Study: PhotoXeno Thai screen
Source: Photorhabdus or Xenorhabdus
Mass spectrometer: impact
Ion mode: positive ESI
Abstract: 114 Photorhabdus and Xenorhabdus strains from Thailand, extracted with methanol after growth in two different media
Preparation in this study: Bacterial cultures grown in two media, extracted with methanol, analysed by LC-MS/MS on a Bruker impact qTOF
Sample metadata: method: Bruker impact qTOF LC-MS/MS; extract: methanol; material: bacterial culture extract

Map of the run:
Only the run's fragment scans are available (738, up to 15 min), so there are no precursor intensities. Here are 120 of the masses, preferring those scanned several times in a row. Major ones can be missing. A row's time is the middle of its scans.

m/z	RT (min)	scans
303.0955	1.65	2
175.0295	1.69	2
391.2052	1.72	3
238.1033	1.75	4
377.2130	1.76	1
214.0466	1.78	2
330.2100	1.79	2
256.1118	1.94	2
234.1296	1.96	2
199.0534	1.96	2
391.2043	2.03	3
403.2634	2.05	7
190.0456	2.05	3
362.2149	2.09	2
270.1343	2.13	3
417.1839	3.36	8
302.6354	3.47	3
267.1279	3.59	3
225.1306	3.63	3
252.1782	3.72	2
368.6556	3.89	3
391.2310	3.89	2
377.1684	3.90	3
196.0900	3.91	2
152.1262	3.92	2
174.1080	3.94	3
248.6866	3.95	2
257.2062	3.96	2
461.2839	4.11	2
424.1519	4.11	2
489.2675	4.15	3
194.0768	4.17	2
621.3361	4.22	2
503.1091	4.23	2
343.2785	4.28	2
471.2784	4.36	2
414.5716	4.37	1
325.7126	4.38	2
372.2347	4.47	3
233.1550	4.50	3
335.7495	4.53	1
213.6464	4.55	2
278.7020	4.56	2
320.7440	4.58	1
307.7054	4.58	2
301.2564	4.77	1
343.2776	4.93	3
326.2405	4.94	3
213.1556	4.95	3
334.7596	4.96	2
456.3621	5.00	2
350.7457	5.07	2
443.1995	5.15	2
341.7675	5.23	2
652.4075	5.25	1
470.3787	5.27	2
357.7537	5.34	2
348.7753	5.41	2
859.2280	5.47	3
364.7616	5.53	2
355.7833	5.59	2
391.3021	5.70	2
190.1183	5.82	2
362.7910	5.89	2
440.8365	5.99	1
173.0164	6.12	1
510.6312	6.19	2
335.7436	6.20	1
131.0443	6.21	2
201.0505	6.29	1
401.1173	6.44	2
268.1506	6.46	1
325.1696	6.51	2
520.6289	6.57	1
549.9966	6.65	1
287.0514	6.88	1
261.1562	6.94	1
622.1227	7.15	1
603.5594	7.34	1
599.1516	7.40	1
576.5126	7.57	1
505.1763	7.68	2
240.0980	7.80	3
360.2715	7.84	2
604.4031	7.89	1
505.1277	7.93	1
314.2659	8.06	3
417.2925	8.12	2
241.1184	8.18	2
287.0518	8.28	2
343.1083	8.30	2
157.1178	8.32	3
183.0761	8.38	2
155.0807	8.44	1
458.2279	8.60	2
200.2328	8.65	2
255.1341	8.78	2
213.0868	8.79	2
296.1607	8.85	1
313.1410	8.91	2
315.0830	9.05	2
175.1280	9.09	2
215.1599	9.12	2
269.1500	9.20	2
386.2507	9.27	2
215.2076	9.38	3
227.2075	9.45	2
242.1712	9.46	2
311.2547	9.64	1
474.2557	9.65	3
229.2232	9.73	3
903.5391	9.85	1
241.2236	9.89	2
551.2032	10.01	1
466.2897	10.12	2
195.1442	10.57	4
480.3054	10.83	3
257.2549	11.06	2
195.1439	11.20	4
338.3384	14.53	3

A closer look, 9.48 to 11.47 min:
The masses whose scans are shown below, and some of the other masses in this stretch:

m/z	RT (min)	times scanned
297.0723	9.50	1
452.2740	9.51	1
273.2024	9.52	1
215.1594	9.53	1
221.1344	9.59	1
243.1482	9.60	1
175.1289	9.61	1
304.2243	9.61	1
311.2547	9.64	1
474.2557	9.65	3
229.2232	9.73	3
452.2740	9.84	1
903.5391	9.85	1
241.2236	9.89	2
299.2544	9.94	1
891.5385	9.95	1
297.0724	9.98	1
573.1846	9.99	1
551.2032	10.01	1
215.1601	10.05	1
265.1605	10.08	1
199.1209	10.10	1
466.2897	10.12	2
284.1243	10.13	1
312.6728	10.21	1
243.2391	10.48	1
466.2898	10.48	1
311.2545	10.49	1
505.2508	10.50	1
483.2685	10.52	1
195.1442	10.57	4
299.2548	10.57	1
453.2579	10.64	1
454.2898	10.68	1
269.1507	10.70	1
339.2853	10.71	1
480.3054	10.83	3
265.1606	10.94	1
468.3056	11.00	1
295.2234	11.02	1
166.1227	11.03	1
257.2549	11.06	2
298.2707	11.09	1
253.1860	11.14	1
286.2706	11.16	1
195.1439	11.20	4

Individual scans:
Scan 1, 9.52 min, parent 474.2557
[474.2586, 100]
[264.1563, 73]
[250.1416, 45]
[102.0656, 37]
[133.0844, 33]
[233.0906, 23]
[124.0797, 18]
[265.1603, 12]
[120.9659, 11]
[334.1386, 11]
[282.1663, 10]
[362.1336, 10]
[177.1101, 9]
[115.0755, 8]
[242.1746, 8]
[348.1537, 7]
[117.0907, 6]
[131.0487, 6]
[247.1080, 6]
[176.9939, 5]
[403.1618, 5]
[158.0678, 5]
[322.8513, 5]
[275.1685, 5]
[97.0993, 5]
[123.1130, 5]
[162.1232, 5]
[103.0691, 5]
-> A weak lead: LPE 16:1, C21H42NO7P, [M+Na]+. This scan alone may not settle the call. (p = 0.57).
Annotated peaks:
- 97.0993: C7H13+
- 115.0755: C6H11O2+
- 117.0907: C6H13O2+
- 120.9659: C2H2O4P+
- 131.0487: C9H7O+
- 133.0844: C6H13O3+
- 162.1232: C9H17NNa+
- 177.1101: C8H17O4+
- 242.1746: C13H24NO3+
- 264.1563: C13H23NNaO3+
- 362.1336: C13H26NNaO7P+
- 474.2586: C21H42NNaO7P+ precursor

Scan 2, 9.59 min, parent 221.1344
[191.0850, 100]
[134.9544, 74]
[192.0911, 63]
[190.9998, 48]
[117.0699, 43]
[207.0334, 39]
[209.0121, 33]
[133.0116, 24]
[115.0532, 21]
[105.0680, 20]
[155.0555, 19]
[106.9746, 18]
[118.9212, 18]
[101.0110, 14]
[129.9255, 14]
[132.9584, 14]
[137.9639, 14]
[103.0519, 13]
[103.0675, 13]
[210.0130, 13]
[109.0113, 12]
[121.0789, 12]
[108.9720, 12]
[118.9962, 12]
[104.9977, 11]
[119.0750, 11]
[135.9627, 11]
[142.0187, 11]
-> No formula scored well. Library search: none.

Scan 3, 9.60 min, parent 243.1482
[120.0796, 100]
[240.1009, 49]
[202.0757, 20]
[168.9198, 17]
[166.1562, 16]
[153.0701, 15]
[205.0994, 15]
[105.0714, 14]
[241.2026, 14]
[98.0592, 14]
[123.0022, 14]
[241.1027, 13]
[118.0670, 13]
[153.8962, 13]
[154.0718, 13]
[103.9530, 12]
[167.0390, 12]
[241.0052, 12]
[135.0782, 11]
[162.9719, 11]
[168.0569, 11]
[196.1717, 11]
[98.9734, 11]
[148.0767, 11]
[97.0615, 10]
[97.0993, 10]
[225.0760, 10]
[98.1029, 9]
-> Tentative composition C15H19N2O+. This scan alone may not settle the call. Some main peaks are unassigned, so the spectrum may be mixed.

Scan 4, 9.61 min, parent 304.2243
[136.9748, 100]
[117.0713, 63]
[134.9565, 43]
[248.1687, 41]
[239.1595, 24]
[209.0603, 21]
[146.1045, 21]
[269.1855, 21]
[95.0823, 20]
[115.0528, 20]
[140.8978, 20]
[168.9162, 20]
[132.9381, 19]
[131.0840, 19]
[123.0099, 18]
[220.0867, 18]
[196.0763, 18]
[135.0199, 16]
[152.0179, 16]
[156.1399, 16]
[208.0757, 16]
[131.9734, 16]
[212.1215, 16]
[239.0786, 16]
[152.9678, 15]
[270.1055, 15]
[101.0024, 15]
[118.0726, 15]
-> Tentative composition C19H30NO2+. This scan alone may not settle the call. Some main peaks are unassigned, so the spectrum may be mixed.

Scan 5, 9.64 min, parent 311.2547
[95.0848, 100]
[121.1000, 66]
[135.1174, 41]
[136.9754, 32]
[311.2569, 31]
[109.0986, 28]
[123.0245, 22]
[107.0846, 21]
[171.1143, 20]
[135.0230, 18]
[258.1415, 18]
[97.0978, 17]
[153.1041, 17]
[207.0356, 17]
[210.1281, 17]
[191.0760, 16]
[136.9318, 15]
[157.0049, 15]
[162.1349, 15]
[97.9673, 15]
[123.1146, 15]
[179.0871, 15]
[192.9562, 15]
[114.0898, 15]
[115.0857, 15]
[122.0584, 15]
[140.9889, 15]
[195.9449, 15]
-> Tentative composition C19H35O3+. This scan alone may not settle the call. Some main peaks are unassigned, so the spectrum may be mixed.

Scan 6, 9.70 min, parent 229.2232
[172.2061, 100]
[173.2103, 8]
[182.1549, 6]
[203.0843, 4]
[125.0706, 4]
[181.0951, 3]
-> C13H29N2O+; most likely C13H28N2O as [M+H]+. No structure assigned. This scan alone may not settle the call. (p = 0.84).
Candidates for C13H28N2O [M+H]+, with the chance of each:
- 2-amino-N-undecylacetamide, CCCCCCCCCCCNC(=O)CN: 0.39
- not listed: 0.61
Annotated peaks:
- 172.2061: C11H26N+ loss of C2H3NO

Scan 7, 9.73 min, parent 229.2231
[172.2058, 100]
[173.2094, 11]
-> Tentative composition C13H29N2O+. This scan alone may not settle the call. (p = 0.73).
Candidates for C13H28N2O [M+H]+, with the chance of each:
- 2-amino-N-undecylacetamide, CCCCCCCCCCCNC(=O)CN: 0.31
- not listed: 0.69
Annotated peaks:
- 172.2058: C11H26N+ loss of C2H3NO

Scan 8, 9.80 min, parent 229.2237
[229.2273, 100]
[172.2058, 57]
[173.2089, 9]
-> C13H29N2O+; most likely C13H28N2O as [M+H]+. No structure assigned. This scan alone may not settle the call. (p = 0.73).
Candidates for C13H28N2O [M+H]+, with the chance of each:
- 2-amino-N-undecylacetamide, CCCCCCCCCCCNC(=O)CN: 0.35
- not listed: 0.65
Annotated peaks:
- 172.2058: C11H26N+ loss of C2H3NO
- 229.2273: C13H29N2O+ precursor

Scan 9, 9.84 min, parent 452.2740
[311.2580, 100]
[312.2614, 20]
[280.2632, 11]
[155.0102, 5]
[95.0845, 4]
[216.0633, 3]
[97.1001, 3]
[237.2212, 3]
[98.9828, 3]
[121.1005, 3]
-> Lipid: LPE 16:1 (C21H42NO7P, [M+H]+).
Annotated peaks:
- 280.2632: C18H34NO+
- 311.2580: C19H35O3+

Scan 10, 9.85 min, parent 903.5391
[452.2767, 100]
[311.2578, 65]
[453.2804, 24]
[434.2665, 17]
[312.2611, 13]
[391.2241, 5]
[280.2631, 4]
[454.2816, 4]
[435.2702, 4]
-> Elutes with scan 9, and together they fit one molecule, C21H42NO7P, as [M+H]+ there and [2M+H]+ here. So this ion is probably C42H85N2O14P2+.
Annotated peaks:
- 280.2631: C18H34NO+

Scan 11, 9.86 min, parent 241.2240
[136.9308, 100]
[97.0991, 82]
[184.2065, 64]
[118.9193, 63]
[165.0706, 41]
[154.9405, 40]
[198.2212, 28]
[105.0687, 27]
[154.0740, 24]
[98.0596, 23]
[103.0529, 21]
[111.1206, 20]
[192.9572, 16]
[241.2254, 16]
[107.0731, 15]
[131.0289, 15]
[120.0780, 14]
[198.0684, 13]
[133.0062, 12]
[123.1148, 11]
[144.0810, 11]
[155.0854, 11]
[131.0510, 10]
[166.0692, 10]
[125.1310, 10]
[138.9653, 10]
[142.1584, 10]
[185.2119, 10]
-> Low-mass fragments fit 142.1584 C9H20N+, 125.1310 C9H17+, 97.0991 C7H13+. No formula scored well. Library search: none.

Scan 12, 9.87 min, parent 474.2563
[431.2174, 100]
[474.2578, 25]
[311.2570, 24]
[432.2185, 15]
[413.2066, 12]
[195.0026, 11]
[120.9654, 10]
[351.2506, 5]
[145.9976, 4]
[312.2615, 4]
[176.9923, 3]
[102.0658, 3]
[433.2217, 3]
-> A weak lead: LPE 16:1, C21H42NO7P, [M+Na]+. (p = 0.52).
Annotated peaks:
- 351.2506: C19H36NaO4+
- 413.2066: C19H35NaO6P+ loss of C2H7NO
- 431.2174: C19H37NaO7P+ loss of C2H5N
- 474.2578: C21H42NNaO7P+ precursor

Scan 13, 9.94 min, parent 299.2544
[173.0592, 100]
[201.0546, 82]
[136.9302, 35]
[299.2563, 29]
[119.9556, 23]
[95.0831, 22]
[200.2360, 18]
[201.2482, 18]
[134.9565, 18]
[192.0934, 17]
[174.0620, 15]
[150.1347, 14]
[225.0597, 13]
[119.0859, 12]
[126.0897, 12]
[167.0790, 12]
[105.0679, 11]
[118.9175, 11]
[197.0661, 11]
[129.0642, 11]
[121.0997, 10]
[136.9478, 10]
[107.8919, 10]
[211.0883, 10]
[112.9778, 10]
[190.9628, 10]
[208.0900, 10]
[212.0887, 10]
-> Tentative composition C18H35O3+. This scan alone may not settle the call. Some main peaks are unassigned, so the spectrum may be mixed.

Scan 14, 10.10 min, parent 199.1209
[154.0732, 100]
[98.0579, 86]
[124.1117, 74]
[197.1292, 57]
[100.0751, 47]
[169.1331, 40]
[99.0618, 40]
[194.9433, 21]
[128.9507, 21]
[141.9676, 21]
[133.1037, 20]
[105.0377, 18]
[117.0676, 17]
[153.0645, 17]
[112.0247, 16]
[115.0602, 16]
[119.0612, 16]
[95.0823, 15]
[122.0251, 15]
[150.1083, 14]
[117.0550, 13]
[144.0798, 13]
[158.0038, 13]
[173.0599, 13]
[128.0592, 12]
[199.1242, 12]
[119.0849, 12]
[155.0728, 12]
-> No formula scored well. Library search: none.

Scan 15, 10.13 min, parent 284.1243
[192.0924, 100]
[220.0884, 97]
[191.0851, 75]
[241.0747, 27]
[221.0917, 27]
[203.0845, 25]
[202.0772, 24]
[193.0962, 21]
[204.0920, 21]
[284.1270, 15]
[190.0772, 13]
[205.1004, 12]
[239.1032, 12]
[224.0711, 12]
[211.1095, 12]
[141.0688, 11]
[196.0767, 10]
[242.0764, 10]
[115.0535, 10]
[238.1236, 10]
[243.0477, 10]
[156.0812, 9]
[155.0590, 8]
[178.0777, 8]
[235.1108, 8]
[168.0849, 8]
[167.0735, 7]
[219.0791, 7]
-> Probably not a sample metabolite as such: calcium adduct ion, CaC11H25O4Na+. (p = 0.68)

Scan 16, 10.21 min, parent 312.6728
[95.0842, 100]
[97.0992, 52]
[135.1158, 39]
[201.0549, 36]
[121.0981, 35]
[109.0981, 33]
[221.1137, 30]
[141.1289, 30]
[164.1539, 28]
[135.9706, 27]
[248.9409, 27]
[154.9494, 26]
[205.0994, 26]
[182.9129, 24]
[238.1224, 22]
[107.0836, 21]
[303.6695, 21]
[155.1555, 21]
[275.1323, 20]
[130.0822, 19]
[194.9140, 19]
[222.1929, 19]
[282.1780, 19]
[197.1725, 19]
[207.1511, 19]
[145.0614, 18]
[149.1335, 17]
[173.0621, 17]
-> Low-mass fragments fit 97.0992 C7H13+. No formula scored well. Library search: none.

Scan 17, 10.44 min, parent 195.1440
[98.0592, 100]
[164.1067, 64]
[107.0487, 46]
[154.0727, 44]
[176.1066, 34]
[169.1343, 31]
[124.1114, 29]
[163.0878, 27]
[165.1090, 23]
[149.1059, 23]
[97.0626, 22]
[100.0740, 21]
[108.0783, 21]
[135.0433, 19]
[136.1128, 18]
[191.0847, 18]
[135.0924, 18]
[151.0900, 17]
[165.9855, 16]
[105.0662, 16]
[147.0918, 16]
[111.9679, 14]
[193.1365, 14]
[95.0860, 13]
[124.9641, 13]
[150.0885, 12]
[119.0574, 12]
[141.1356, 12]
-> No formula scored well. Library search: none.

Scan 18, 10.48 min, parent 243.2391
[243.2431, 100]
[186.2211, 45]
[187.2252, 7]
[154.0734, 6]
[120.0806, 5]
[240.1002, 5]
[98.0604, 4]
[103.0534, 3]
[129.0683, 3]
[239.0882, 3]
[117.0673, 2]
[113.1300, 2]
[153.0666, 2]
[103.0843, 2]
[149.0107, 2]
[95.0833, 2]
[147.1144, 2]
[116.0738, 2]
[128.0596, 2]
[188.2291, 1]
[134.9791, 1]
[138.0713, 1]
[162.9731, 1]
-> Low-mass fragments fit 113.1300 C8H17+. Candidate ion formulas, none certain: C14H31N2O+, score 0.11. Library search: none.

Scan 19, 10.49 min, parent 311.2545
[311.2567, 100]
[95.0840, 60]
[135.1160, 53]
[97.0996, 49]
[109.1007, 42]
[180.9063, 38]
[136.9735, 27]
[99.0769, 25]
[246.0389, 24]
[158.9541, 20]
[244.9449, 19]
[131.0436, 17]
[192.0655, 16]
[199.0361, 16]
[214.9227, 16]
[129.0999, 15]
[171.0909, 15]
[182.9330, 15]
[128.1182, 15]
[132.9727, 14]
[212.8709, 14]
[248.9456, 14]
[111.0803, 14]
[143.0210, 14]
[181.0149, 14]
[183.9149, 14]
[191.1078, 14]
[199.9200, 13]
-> Low-mass fragments fit 97.0996 C7H13+. Candidate ion formulas, none certain: C19H35O3+, score 0.17. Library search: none.

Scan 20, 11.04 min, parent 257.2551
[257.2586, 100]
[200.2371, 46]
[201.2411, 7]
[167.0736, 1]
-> C15H33N2O+; most likely C15H32N2O as [M+H]+. No structure assigned. This scan alone may not settle the call. (p = 0.75).
Annotated peaks:
- 200.2371: C13H30N+ loss of C2H3NO
- 257.2586: C15H33N2O+ precursor

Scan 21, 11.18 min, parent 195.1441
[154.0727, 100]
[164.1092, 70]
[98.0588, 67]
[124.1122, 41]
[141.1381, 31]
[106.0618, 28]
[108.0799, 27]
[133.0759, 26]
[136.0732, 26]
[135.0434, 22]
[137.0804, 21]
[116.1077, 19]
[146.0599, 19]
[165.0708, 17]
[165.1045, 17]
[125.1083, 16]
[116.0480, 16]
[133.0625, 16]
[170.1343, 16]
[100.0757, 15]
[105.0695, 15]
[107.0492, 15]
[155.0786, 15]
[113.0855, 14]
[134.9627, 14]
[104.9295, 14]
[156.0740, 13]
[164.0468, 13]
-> Low-mass fragments fit 141.1381 C8H17N2+. No formula scored well. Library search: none.

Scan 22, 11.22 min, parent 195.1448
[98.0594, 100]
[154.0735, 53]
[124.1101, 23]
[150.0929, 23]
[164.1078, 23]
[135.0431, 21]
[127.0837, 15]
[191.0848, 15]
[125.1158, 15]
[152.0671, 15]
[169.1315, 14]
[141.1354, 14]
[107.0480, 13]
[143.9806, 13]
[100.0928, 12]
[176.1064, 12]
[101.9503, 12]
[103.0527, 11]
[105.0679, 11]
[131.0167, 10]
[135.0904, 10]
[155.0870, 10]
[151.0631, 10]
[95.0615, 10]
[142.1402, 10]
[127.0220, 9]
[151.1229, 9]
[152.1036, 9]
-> Neutral losses: C5H8 to 127.0837. No formula scored well. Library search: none.

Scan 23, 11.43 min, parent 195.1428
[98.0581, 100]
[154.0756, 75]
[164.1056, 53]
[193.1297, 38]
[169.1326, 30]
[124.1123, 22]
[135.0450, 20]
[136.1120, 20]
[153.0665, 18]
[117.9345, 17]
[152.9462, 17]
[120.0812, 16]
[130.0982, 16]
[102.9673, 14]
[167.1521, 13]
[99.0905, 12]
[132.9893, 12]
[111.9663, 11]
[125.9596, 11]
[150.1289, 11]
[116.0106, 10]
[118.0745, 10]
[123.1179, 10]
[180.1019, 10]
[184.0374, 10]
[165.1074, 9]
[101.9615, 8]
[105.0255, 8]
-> No formula scored well. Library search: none.

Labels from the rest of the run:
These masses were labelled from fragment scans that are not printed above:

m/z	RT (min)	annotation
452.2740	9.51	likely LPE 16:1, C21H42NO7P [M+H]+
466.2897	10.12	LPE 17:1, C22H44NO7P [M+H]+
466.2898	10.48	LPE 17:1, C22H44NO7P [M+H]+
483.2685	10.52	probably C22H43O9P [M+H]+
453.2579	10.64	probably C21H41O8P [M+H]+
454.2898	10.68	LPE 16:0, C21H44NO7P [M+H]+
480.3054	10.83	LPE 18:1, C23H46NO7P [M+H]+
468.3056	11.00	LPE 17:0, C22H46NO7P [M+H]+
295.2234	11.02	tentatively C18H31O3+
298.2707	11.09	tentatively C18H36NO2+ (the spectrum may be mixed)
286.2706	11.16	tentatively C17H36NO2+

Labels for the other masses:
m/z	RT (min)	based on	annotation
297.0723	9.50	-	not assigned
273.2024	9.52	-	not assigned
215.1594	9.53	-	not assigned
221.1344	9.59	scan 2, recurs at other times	not assigned (perhaps background, or a peak's tail)
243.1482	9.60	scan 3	tentatively C15H19N2O+ (the spectrum may be mixed)
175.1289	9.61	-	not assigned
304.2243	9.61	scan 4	tentatively C19H30NO2+ (the spectrum may be mixed)
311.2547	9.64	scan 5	tentatively C19H35O3+ (the spectrum may be mixed)
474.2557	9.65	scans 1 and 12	tentatively LPE 16:1, C21H42NO7P [M+Na]+
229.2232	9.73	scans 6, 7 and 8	probably C13H28N2O [M+H]+
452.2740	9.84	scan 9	LPE 16:1, C21H42NO7P [M+H]+
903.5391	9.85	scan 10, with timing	probably [2M+H]+ of the molecule that gives 452.2740 (LPE 16:1)
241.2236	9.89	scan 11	not assigned
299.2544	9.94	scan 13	tentatively C18H35O3+ (the spectrum may be mixed)
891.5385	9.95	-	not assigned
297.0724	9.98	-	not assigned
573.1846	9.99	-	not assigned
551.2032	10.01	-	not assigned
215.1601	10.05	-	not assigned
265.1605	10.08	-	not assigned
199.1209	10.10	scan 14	not assigned
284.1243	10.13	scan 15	probably a calcium adduct ion
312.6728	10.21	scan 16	not assigned
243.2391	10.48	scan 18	not assigned
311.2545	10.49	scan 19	not assigned
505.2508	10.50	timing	probably [M+Na]+ of the molecule that gives 483.2685 (C22H43O9P)
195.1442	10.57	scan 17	not assigned
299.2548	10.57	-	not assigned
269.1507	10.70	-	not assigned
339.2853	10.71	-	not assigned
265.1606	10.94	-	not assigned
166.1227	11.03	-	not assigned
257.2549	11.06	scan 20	probably C15H32N2O [M+H]+
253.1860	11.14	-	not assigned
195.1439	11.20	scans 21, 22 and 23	not assigned

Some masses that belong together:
- At 9.84 min, 2 masses probably come from one molecule, LPE 16:1 (C21H42NO7P): 452.2740 [M+H]+ and 903.5391 [2M+H]+.
- At 10.52 min, 2 masses probably come from one molecule, C22H43O9P: 483.2685 [M+H]+ and 505.2508 [M+Na]+.